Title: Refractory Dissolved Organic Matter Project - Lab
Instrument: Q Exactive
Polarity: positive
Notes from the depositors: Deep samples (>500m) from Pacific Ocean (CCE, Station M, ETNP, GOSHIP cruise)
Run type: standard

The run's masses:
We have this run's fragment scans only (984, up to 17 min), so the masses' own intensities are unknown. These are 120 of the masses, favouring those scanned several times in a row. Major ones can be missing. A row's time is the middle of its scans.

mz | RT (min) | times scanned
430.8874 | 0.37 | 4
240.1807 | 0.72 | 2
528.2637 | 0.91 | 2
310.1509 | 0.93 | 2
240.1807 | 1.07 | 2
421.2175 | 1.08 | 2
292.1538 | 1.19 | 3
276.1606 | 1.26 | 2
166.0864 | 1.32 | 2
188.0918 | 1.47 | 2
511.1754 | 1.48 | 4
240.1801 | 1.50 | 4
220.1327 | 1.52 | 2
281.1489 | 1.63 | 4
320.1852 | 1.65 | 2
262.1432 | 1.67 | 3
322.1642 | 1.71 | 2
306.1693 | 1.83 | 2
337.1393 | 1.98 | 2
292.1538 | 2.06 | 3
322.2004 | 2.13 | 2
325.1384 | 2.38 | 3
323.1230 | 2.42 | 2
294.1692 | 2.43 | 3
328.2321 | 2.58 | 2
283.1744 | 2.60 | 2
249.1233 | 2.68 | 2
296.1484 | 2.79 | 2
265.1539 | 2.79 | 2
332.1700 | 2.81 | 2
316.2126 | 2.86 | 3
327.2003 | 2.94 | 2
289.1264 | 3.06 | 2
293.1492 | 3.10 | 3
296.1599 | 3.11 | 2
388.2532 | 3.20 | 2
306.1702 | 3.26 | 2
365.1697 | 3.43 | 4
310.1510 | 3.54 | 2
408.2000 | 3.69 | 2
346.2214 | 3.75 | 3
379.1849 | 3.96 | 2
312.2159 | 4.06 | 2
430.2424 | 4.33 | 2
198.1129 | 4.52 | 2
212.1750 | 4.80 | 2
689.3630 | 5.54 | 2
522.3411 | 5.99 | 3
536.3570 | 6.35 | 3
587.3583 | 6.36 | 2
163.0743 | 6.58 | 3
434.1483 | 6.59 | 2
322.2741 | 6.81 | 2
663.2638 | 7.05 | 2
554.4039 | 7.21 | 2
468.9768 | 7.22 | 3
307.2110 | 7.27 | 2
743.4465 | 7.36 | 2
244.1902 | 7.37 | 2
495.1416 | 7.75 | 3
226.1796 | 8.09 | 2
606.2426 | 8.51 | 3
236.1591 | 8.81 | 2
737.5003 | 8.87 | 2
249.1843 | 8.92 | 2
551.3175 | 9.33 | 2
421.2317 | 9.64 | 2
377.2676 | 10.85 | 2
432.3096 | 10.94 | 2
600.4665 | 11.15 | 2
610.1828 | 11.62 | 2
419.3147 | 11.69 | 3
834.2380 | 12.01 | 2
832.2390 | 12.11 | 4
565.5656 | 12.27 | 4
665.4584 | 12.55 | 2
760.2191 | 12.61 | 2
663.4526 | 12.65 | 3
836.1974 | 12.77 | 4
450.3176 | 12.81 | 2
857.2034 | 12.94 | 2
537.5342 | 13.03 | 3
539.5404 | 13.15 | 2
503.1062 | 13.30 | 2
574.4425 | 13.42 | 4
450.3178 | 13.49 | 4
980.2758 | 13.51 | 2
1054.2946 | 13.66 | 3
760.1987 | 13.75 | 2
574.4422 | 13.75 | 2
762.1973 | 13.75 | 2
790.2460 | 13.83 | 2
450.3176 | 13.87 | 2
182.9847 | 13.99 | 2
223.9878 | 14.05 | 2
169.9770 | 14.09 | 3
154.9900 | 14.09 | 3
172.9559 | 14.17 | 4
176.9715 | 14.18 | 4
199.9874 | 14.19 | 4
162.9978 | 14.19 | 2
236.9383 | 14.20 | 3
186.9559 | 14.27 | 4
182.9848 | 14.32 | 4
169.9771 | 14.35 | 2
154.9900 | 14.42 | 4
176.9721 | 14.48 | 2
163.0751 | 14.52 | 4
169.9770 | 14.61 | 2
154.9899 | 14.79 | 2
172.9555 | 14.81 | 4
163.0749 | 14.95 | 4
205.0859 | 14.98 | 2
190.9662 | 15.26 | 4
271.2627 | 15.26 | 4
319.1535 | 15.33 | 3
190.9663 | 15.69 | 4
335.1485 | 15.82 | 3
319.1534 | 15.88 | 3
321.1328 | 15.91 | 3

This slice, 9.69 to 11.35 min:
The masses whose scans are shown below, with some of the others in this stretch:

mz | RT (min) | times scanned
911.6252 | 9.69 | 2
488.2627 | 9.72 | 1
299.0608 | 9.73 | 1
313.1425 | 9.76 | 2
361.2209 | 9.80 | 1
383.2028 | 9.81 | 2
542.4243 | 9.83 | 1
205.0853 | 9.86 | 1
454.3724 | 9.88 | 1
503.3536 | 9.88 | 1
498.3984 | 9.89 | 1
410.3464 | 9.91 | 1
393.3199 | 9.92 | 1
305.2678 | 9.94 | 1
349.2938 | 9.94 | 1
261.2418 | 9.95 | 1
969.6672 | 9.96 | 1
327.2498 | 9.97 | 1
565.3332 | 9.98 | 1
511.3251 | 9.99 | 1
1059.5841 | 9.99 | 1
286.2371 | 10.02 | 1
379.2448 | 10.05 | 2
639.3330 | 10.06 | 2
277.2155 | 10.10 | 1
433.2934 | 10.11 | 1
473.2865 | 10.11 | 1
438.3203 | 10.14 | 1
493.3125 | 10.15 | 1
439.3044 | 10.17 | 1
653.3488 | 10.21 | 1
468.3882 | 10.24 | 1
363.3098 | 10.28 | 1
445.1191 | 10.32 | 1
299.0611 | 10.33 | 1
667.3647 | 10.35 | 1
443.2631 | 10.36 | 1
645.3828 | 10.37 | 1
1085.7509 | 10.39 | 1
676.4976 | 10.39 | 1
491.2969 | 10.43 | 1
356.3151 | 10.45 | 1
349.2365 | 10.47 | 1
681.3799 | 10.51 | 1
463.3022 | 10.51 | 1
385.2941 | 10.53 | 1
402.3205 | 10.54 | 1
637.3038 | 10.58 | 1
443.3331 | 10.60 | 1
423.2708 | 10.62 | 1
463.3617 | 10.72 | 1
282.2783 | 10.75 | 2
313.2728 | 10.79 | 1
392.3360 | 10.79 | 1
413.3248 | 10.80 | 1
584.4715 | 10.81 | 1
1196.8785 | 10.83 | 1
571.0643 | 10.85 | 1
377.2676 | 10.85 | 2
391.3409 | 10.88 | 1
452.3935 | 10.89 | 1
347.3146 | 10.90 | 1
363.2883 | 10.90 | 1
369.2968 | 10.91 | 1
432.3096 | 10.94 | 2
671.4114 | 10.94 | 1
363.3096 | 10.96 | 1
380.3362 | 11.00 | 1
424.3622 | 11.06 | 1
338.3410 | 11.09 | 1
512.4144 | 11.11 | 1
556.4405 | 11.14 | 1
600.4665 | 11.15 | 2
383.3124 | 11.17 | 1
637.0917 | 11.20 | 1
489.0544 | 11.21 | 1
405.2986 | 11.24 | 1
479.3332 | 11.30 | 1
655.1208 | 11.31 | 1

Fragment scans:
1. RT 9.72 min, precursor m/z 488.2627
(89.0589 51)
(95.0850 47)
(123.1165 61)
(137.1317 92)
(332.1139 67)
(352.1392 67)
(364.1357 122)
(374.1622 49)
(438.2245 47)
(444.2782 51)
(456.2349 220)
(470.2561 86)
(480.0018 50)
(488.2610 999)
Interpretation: Ion formula probably C27H38NO7+.

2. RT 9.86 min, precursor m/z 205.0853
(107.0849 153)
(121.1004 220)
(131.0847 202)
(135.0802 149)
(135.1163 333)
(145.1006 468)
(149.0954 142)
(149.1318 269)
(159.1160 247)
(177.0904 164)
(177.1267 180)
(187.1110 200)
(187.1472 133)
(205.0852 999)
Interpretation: Composition C12H13O3+; not identified further. Confidence 0.94.
Peaks: 205.0852: precursor; 177.0904: C11H13O2+ (CO lost); 149.0954: C10H13O+ (C2O2 lost); 135.0802: C9H11O+ (C3H2O2 lost); 131.0847: C10H11+ (C2H2O3 lost); 121.1004: C9H13+ (C3O3 lost); 107.0849: C8H11+ (C4H2O3 lost)

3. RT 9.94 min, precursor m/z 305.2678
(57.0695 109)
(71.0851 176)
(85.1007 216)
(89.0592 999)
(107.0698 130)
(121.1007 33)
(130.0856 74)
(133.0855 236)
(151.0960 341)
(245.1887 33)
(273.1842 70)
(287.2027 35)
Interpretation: [M+H]+ of C17H36O4; a weak lead is 2-[2-(2-undecoxyethoxy)ethoxy]ethanol, CCCCCCCCCCCOCCOCCOCCO or something close to it. Confidence 0.69.
Peaks: 151.0960: C6H15O4+; 107.0698: C4H11O3+; 85.1007: C6H13+; 71.0851: C5H11+; 57.0695: C4H9+

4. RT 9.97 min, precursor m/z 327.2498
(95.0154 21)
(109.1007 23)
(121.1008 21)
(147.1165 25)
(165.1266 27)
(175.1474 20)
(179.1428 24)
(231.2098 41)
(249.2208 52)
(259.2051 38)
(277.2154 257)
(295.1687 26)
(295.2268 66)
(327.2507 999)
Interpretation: Comes out with scan 3, and the two masses fit one molecule, C17H36O4, as [M+H]+ there and [M+Na]+ here. So this ion is probably C17H36NaO4+.

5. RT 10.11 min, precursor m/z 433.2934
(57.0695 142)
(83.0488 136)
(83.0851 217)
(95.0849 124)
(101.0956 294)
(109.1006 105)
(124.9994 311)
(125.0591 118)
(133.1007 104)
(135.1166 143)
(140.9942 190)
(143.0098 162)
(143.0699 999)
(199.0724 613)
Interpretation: Small ions: 143.0699 C7H11O3+, 135.1166 C10H15+, 133.1007 C10H13+, 125.0591 C7H9O2+, 109.1006 C8H13+, 101.0956 C6H13O+, 95.0849 C7H11+, 83.0851 C6H11+, 83.0488 C5H7O+, 57.0695 C4H9+.

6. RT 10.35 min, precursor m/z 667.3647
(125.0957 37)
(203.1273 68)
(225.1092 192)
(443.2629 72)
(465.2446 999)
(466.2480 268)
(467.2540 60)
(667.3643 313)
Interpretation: Likely formula C33H56O12 ([M+Na]+, ion C33H56NaO12+). Confidence 0.99.
Candidates for C33H56O12 [M+Na]+, with the chance of each: COC(=O)CCCCCCCC(=O)OCC(COC(=O)CCCCCCCC(=O)OC)OC(=O)CCCCCCCC(=O)OC (in silico) (20%); none of these (80%)
Peaks: 667.3643: precursor; 443.2629: C23H39O8+; 225.1092: C10H18NaO4+; 203.1273: C10H19O4+

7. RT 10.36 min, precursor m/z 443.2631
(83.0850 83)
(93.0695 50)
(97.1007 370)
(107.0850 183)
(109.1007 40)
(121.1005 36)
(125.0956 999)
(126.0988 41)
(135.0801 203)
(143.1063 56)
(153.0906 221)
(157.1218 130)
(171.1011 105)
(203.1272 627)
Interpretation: Likely formula C23H38O8 ([M+H]+, ion C23H39O8+). Confidence 0.74.
Peaks: 203.1272: C10H19O4+; 171.1011: C9H15O3+; 157.1218: C9H17O2+; 153.0906: C9H13O2+; 143.1063: C8H15O2+; 135.0801: C9H11O+; 125.0956: C8H13O+; 107.0850: C8H11+; 97.1007: C7H13+; 93.0695: C7H9+; 83.0850: C6H11+

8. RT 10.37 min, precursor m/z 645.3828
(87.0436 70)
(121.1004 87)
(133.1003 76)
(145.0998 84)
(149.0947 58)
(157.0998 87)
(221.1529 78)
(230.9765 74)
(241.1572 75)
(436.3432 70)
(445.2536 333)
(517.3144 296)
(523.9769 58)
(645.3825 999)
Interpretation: Comes out with scan 6, and together they fit one molecule, C33H56O12, as [M+Na]+ there and [M+H]+ here. The ion is then C33H57O12+.
Peaks: 645.3825: precursor; 517.3144: C30H45O7+; 241.1572: C17H21O+; 221.1529: C14H21O2+; 157.0998: C12H13+; 149.0947: C10H13O+; 145.0998: C11H13+; 133.1003: C10H13+; 121.1004: C9H13+; 87.0436: C4H7O2+

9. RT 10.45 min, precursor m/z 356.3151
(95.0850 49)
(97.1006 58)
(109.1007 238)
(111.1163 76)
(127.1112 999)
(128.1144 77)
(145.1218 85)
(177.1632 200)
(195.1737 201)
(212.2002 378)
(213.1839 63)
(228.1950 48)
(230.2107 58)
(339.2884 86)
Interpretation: Composition C21H42NO3+; not identified further. Confidence 0.94.
Peaks: 339.2884: C21H39O3+ (NH3 lost); 230.2107: C13H28NO2+; 228.1950: C13H26NO2+; 213.1839: C13H25O2+; 212.2002: C13H26NO+; 195.1737: C13H23O+; 177.1632: C13H21+; 145.1218: C8H17O2+; 127.1112: C8H15O+; 111.1163: C8H15+; 109.1007: C8H13+; 97.1006: C7H13+; 95.0850: C7H11+

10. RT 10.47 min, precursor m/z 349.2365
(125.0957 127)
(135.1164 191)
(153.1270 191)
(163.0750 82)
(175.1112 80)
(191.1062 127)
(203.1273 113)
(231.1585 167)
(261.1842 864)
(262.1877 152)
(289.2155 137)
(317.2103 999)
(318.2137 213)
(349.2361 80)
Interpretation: Likely formula C21H32O4 ([M+H]+, ion C21H33O4+). Confidence 0.88.
Peaks: 349.2361: precursor; 317.2103: C20H29O3+ (CH4O lost); 289.2155: C19H29O2+ (C2H4O2 lost); 261.1842: C17H25O2+ (C4H8O2 lost); 231.1585: C12H23O4+; 203.1273: C10H19O4+; 191.1062: C12H15O2+; 175.1112: C12H15O+; 163.0750: C10H11O2+; 153.1270: C10H17O+; 135.1164: C10H15+; 125.0957: C8H13O+

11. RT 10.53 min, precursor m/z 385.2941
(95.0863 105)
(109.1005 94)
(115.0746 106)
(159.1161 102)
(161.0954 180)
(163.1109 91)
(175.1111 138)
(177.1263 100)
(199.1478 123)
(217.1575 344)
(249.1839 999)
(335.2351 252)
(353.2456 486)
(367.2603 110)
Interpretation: Ion formula probably C22H41O5+. A better scan would help confirm this.

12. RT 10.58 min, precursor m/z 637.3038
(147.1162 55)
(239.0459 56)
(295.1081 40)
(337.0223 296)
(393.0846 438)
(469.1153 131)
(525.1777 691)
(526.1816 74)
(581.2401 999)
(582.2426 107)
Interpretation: Ion formula probably C33H51O8P2+. Confidence 0.58.
Candidates for C33H50O8P2 [M+H]+, with the chance of each: CC(C)(C)c1ccc(OP2(=O)OCC3(CO2)COP(=O)(Oc2ccc(C(C)(C)C)cc2C(C)(C)C)OC3)c(C(C)(C)C)c1 (47%); none of these (53%)
Peaks: 581.2401: C29H43O8P2+ (C4H8 lost); 525.1777: C25H35O8P2+; 469.1153: C21H27O8P2+; 393.0846: C15H23O8P2+; 337.0223: C11H15O8P2+; 295.1081: C15H20O4P+; 239.0459: C11H12O4P+; 147.1162: C11H15+

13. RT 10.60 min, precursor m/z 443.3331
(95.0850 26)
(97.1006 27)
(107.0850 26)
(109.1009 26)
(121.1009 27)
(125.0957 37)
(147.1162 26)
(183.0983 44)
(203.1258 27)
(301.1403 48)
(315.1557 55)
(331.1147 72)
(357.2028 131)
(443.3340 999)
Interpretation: Likely formula C23H48O6 ([M+Na]+, ion C23H48NaO6+). Confidence 0.81. Class: Organooxygen compounds. This ion alone may not settle the call.
Peaks: 443.3340: precursor; 183.0983: C8H16NaO3+; 147.1162: C11H15+; 125.0957: C8H13O+; 121.1009: C9H13+; 109.1009: C8H13+; 107.0850: C8H11+; 97.1006: C7H13+; 95.0850: C7H11+

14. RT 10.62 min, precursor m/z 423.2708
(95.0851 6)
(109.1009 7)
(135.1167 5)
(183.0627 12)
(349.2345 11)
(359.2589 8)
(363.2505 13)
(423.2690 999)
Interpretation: Ion formula probably C22H40NaO6+. Confidence 0.83.
Peaks: 423.2690: precursor; 363.2505: C22H35O4+; 183.0627: C7H12NaO4+; 135.1167: C10H15+; 109.1009: C8H13+; 95.0851: C7H11+

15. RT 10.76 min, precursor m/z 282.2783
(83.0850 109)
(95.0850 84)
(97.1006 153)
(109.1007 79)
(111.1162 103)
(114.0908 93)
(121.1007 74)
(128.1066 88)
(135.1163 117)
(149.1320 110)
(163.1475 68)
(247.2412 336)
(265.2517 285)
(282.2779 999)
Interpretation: Tentatively the lipid FA 18:1 amide (C18H35NO, [M+H]+). Confidence 0.53.
Peaks: 282.2779: precursor; 265.2517: C18H33O+ (NH3 lost); 247.2412: C18H31+ (H2O + NH3 lost); 149.1320: C11H17+; 135.1163: C10H15+; 128.1066: C7H14NO+; 121.1007: C9H13+; 114.0908: C6H12NO+; 111.1162: C8H15+; 109.1007: C8H13+; 97.1006: C7H13+; 95.0850: C7H11+; 83.0850: C6H11+

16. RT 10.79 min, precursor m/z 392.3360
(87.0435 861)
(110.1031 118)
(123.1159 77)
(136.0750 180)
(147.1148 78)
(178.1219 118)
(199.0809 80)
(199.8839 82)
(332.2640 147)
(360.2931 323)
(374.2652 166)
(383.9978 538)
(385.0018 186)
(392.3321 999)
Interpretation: Small ions: 136.0750 C8H10NO+, 123.1159 C9H15+, 87.0435 C4H7O2+.

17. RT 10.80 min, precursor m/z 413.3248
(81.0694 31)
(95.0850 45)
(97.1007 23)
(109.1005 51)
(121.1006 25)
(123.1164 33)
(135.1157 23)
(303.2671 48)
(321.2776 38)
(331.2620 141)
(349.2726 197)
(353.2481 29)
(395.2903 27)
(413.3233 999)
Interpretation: Formula candidates: C24H45O5+, score 0.82. The first would be C24H44O5 as [M+H]+. Assuming C24H45O5+: assigned ions: 349.2726 C22H37O3+, 331.2620 C22H35O2+, 321.2776 C21H37O2+, 303.2671 C21H35O+, 135.1157 C10H15+, 123.1164 C9H15+, 121.1006 C9H13+, 109.1005 C8H13+, 97.1007 C7H13+, 95.0850 C7H11+, 81.0694 C6H9+.

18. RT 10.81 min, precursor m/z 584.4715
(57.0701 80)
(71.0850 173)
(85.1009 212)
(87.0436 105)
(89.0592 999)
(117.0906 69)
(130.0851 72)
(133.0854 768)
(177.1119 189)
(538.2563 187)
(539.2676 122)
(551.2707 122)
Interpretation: [M+NH4]+ of C30H62O9; a weak lead is CCCCCCCCCCCCCCOCCOCCOCCOCCOCCOCCOCCOCCO or something close to it. Confidence 0.59. Class: Organooxygen compounds.
Peaks: 177.1119: C8H17O4+; 133.0854: C6H13O3+; 117.0906: C6H13O2+; 89.0592: C4H9O2+; 87.0436: C4H7O2+; 85.1009: C6H13+; 71.0850: C5H11+; 57.0701: C4H9+

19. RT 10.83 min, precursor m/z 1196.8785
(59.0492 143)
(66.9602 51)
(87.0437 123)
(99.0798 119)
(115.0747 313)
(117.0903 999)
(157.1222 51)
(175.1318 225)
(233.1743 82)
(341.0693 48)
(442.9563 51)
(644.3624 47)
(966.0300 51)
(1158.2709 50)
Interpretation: Likely formula C60H122O21 ([M+NH4]+, ion C60H126NO21+). Confidence 0.76.
Candidates for C60H122O21 [M+NH4]+, with the chance of each: CC(O)COC(C)COC(C)COC(C)COC(C)COC(C)COC(C)COC(C)COC(C)COC(C)COC(C)COC(C)COC(C)COC(C)COC(C)COC(C)COC(C)COC(C)COC(C)COC(C)CO (48%); none of these (52%)
Peaks: 341.0693: C11H17O12+; 233.1743: C12H25O4+; 175.1318: C9H19O3+; 157.1222: C9H17O2+; 117.0903: C6H13O2+; 115.0747: C6H11O2+; 99.0798: C6H11O+; 87.0437: C4H7O2+; 59.0492: C3H7O+

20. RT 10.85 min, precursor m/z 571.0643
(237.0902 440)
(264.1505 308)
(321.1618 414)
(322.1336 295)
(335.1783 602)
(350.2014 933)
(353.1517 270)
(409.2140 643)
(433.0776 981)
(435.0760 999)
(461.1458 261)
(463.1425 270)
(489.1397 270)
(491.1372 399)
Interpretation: Not annotated.

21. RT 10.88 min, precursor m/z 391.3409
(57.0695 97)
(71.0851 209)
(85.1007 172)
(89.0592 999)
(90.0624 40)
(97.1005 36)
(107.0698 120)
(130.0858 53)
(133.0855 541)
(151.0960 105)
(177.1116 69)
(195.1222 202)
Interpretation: [M+H]+ of C22H46O5; a weak lead is 2-[2-[2-(2-tetradecoxyethoxy)ethoxy]ethoxy]ethanol, CCCCCCCCCCCCCCOCCOCCOCCOCCO or something close to it. Confidence 0.64.
Peaks: 195.1222: C8H19O5+; 151.0960: C6H15O4+; 107.0698: C4H11O3+; 85.1007: C6H13+; 71.0851: C5H11+; 57.0695: C4H9+

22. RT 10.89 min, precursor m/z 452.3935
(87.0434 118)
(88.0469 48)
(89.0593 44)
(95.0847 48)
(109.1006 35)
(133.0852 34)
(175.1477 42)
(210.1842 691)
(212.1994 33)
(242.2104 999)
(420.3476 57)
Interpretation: Composition C24H54NO6+; not identified further. A better scan would help confirm this. Confidence 0.97.
Peaks: 242.2104: C14H28NO2+; 210.1842: C13H24NO+; 175.1477: C13H19+; 95.0847: C7H11+; 87.0434: C4H7O2+

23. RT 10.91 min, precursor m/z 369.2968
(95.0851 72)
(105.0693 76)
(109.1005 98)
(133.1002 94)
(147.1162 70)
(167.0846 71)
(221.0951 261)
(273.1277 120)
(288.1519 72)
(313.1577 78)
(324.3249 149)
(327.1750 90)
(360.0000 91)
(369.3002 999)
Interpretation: Small ions: 147.1162 C11H15+, 133.1002 C10H13+, 109.1005 C8H13+, 105.0693 C8H9+, 95.0851 C7H11+.

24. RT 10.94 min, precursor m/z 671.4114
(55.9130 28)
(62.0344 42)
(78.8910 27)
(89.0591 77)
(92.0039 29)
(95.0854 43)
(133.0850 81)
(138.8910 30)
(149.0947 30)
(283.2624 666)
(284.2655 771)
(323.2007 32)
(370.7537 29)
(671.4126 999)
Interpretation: Ion formula probably C37H60NaO9+. This ion alone may not settle the call.

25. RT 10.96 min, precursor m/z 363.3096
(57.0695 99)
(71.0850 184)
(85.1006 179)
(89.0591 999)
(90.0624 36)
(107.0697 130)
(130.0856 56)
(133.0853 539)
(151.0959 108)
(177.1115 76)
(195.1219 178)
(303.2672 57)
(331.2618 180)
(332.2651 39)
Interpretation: 3,6,9,12-Tetraoxatetracosan-1-ol, CCCCCCCCCCCCOCCOCCOCCOCCO or a close isomer (C20H42O5, [M+H]+). Confidence 0.91. Class: Organooxygen compounds.
Candidates for C20H42O5 [M+H]+, with the chance of each: 3,6,9,12-Tetraoxatetracosan-1-ol, CCCCCCCCCCCCOCCOCCOCCOCCO (48%); 2-[2-[2-[2-(3-methylundecoxy)ethoxy]ethoxy]ethoxy]ethanol, CCCCCCCCC(C)CCOCCOCCOCCOCCO (4%); none of these (48%)
Peaks: 195.1219: C8H19O5+; 151.0959: C6H15O4+; 107.0697: C4H11O3+; 85.1006: C6H13+; 71.0850: C5H11+; 57.0695: C4H9+

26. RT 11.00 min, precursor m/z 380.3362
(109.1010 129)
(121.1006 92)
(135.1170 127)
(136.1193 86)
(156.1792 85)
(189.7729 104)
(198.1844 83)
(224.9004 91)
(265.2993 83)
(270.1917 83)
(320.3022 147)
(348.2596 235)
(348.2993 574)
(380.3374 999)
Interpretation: Composition C20H46NO5+; not identified further. A better scan would help confirm this.

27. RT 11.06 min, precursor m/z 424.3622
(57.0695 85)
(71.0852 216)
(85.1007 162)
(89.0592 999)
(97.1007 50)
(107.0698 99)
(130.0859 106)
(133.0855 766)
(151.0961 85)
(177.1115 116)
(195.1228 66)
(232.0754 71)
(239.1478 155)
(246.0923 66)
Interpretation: [M+NH4]+ of C22H46O6; a weak lead is Laureth-5, CCCCCCCCCCCCOCCOCCOCCOCCOCCO or something close to it. Confidence 0.67.
Peaks: 239.1478: C10H23O6+; 195.1228: C8H19O5+; 151.0961: C6H15O4+; 107.0698: C4H11O3+; 97.1007: C7H13+; 85.1007: C6H13+; 71.0852: C5H11+; 57.0695: C4H9+

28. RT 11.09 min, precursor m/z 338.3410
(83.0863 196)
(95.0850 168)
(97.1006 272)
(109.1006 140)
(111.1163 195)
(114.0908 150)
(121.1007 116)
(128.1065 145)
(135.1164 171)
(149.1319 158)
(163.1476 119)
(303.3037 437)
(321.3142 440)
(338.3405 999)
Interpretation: Likely formula C22H43NO ([M+H]+, ion C22H44NO+). Confidence 1.00.
Peaks: 338.3405: precursor; 321.3142: C22H41O+ (NH3 lost); 303.3037: C22H39+ (H2O + NH3 lost); 163.1476: C12H19+; 149.1319: C11H17+; 135.1164: C10H15+; 128.1065: C7H14NO+; 121.1007: C9H13+; 114.0908: C6H12NO+; 111.1163: C8H15+; 109.1006: C8H13+; 97.1006: C7H13+; 95.0850: C7H11+

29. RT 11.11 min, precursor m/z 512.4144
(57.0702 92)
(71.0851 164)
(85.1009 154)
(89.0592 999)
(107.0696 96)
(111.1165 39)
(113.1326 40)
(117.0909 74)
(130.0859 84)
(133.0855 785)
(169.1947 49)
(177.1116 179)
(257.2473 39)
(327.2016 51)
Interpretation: Composition C26H58NO8+; not identified further. Confidence 0.99.
Peaks: 177.1116: C8H17O4+; 169.1947: C12H25+; 133.0855: C6H13O3+; 117.0909: C6H13O2+; 107.0696: C4H11O3+; 89.0592: C4H9O2+; 85.1009: C6H13+; 71.0851: C5H11+; 57.0702: C4H9+

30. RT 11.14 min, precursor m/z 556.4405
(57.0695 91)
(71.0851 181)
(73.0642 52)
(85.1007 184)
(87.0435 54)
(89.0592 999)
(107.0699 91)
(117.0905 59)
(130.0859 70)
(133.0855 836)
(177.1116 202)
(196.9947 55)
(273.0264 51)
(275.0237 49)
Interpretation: Composition C28H62NO9+; not identified further. Confidence 1.00.
Peaks: 177.1116: C8H17O4+; 133.0855: C6H13O3+; 117.0905: C6H13O2+; 107.0699: C4H11O3+; 89.0592: C4H9O2+; 87.0435: C4H7O2+; 85.1007: C6H13+; 73.0642: C4H9O+; 71.0851: C5H11+; 57.0695: C4H9+

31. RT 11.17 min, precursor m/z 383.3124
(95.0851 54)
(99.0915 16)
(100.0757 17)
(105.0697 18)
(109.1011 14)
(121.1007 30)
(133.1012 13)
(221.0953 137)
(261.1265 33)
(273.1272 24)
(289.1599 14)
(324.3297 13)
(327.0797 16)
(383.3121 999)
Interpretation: Ion formula probably C21H44NaO4+. Possibly formed in the source.

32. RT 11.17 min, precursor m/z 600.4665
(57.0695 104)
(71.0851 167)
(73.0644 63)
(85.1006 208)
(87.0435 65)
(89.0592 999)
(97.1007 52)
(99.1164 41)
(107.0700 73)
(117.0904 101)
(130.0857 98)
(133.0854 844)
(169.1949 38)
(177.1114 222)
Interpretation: Composition C30H66NO10+; not identified further. Confidence 1.00.
Peaks: 177.1114: C8H17O4+; 133.0854: C6H13O3+; 117.0904: C6H13O2+; 107.0700: C4H11O3+; 99.1164: C7H15+; 97.1007: C7H13+; 89.0592: C4H9O2+; 87.0435: C4H7O2+; 85.1006: C6H13+; 73.0644: C4H9O+; 71.0851: C5H11+; 57.0695: C4H9+

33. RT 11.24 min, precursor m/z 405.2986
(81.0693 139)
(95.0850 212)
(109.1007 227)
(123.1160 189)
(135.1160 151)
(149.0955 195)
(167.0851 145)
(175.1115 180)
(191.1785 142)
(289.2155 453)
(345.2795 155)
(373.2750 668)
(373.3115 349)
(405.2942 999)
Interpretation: Small ions: 149.0955 C10H13O+, 135.1160 C10H15+, 123.1160 C9H15+, 109.1007 C8H13+, 95.0850 C7H11+, 81.0693 C6H9+.

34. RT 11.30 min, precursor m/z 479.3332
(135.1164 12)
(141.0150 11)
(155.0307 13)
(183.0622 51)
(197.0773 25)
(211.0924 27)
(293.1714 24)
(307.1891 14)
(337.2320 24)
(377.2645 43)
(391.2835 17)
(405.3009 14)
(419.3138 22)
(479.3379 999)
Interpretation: Small ions: 135.1164 C10H15+.

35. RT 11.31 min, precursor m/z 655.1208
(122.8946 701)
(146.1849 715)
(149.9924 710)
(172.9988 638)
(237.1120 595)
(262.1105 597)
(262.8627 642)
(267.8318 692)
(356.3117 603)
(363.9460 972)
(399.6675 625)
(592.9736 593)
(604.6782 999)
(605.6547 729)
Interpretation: Reads as inorganic or metal-containing ion. Confidence 0.65.

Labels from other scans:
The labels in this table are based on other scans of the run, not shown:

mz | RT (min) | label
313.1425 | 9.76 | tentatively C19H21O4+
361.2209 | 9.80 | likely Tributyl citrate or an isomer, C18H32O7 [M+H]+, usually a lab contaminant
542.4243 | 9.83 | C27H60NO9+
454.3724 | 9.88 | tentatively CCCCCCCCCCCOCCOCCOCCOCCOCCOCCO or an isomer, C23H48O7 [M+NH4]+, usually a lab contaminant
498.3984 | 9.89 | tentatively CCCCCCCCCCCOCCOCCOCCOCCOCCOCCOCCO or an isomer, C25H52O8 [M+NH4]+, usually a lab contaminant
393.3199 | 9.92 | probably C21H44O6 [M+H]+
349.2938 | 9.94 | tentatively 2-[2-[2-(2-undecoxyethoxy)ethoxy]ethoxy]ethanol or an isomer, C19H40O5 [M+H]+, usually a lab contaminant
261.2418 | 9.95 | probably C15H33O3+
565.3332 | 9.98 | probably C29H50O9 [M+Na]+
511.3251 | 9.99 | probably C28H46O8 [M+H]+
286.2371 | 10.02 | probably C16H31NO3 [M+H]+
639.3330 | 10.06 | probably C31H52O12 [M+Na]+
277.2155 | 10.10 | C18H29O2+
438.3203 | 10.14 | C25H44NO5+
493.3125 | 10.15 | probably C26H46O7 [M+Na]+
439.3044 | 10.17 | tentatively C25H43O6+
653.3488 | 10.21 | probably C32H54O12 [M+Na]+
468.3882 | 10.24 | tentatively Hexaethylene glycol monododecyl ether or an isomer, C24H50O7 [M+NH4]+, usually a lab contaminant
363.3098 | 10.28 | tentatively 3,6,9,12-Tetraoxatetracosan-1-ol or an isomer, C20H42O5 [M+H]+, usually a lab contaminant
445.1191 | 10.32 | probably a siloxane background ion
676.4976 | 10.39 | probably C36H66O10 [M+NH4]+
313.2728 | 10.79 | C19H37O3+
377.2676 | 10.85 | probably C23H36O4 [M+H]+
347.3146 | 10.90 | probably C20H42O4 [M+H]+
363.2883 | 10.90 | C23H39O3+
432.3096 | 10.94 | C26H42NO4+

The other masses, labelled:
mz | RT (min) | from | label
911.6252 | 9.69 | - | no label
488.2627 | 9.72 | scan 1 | tentatively C27H38NO7+
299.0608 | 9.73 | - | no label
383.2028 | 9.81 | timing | probably [M+Na]+ of the molecule that gives 361.2209 (likely Tributyl citrate or an isomer), usually a lab contaminant
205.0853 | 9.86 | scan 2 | C12H13O3+
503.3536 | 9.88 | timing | probably [M+Na]+ of the molecule that gives 498.3984 (tentatively CCCCCCCCCCCOCCOCCOCCOCCOCCOCCOCCO or an isomer), usually a lab contaminant
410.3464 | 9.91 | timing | probably [M+NH4]+ of the molecule that gives 393.3199 (C21H44O6)
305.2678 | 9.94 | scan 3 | tentatively 2-[2-(2-undecoxyethoxy)ethoxy]ethanol or an isomer, C17H36O4 [M+H]+, usually a lab contaminant
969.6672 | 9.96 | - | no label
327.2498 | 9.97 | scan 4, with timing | probably [M+Na]+ of the molecule that gives 305.2678 (tentatively 2-[2-(2-undecoxyethoxy)ethoxy]ethanol or an isomer), usually a lab contaminant
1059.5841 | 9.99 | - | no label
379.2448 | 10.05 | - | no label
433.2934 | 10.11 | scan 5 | no label
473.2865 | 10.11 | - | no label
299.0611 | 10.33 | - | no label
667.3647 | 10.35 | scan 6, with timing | probably [M+Na]+ of the molecule that gives 645.3828 (C33H56O12)
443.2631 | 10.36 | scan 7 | probably C23H38O8 [M+H]+
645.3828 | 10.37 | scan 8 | probably C33H56O12 [M+H]+
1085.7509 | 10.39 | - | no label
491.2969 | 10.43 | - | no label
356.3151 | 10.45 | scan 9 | C21H42NO3+
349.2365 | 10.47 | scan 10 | probably C21H32O4 [M+H]+
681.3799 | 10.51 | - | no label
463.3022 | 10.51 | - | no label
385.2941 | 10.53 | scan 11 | tentatively C22H41O5+
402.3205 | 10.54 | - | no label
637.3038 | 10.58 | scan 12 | tentatively C33H51O8P2+
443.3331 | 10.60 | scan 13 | probably C23H48O6 [M+Na]+
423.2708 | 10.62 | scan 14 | tentatively C22H40NaO6+
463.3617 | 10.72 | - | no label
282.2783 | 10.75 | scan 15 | tentatively FA 18:1 amide, C18H35NO [M+H]+, usually a lab contaminant
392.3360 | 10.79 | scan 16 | no label
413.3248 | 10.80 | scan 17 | no label
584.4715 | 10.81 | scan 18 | tentatively CCCCCCCCCCCCCCOCCOCCOCCOCCOCCOCCOCCOCCO or an isomer, C30H62O9 [M+NH4]+, usually a lab contaminant
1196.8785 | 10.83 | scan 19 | probably C60H122O21 [M+NH4]+
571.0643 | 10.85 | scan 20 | no label
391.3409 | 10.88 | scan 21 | tentatively 2-[2-[2-(2-tetradecoxyethoxy)ethoxy]ethoxy]ethanol or an isomer, C22H46O5 [M+H]+, usually a lab contaminant
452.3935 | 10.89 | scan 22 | probably C24H54NO6+
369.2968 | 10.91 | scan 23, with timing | probably [M+Na]+ of the molecule that gives 347.3146 (C20H42O4)
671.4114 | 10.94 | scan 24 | tentatively C37H60NaO9+
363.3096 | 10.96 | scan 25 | 3,6,9,12-Tetraoxatetracosan-1-ol or an isomer, C20H42O5 [M+H]+, usually a lab contaminant
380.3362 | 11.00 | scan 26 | probably C20H46NO5+
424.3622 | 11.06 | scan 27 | tentatively Laureth-5 or an isomer, C22H46O6 [M+NH4]+, usually a lab contaminant
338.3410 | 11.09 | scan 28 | probably C22H43NO [M+H]+
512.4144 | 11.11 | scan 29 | C26H58NO8+
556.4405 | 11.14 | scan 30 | C28H62NO9+
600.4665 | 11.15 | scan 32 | C30H66NO10+
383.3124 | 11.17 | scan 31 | tentatively C21H44NaO4+
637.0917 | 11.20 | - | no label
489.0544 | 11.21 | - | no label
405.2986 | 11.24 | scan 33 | no label
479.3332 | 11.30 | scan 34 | no label
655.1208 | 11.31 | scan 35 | probably an inorganic or metal-containing ion

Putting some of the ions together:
- At 9.80 min, 2 masses probably come from one molecule, likely Tributyl citrate or an isomer (C18H32O7), usually a lab contaminant: 361.2209 [M+H]+ and 383.2028 [M+Na]+.
- At 9.89 min, 2 masses probably come from one molecule, tentatively CCCCCCCCCCCOCCOCCOCCOCCOCCOCCOCCO or an isomer (C25H52O8), usually a lab contaminant: 498.3984 [M+NH4]+ and 503.3536 [M+Na]+.
- At 9.92 min, 2 masses probably come from one molecule, C21H44O6: 393.3199 [M+H]+ and 410.3464 [M+NH4]+.
- At 9.94 min, 2 masses probably come from one molecule, tentatively 2-[2-(2-undecoxyethoxy)ethoxy]ethanol or an isomer (C17H36O4), usually a lab contaminant: 305.2678 [M+H]+ and 327.2498 [M+Na]+.
- At 10.37 min, 2 masses probably come from one molecule, C33H56O12: 645.3828 [M+H]+ and 667.3647 [M+Na]+.
- At 10.90 min, 2 masses probably come from one molecule, C20H42O4: 347.3146 [M+H]+ and 369.2968 [M+Na]+.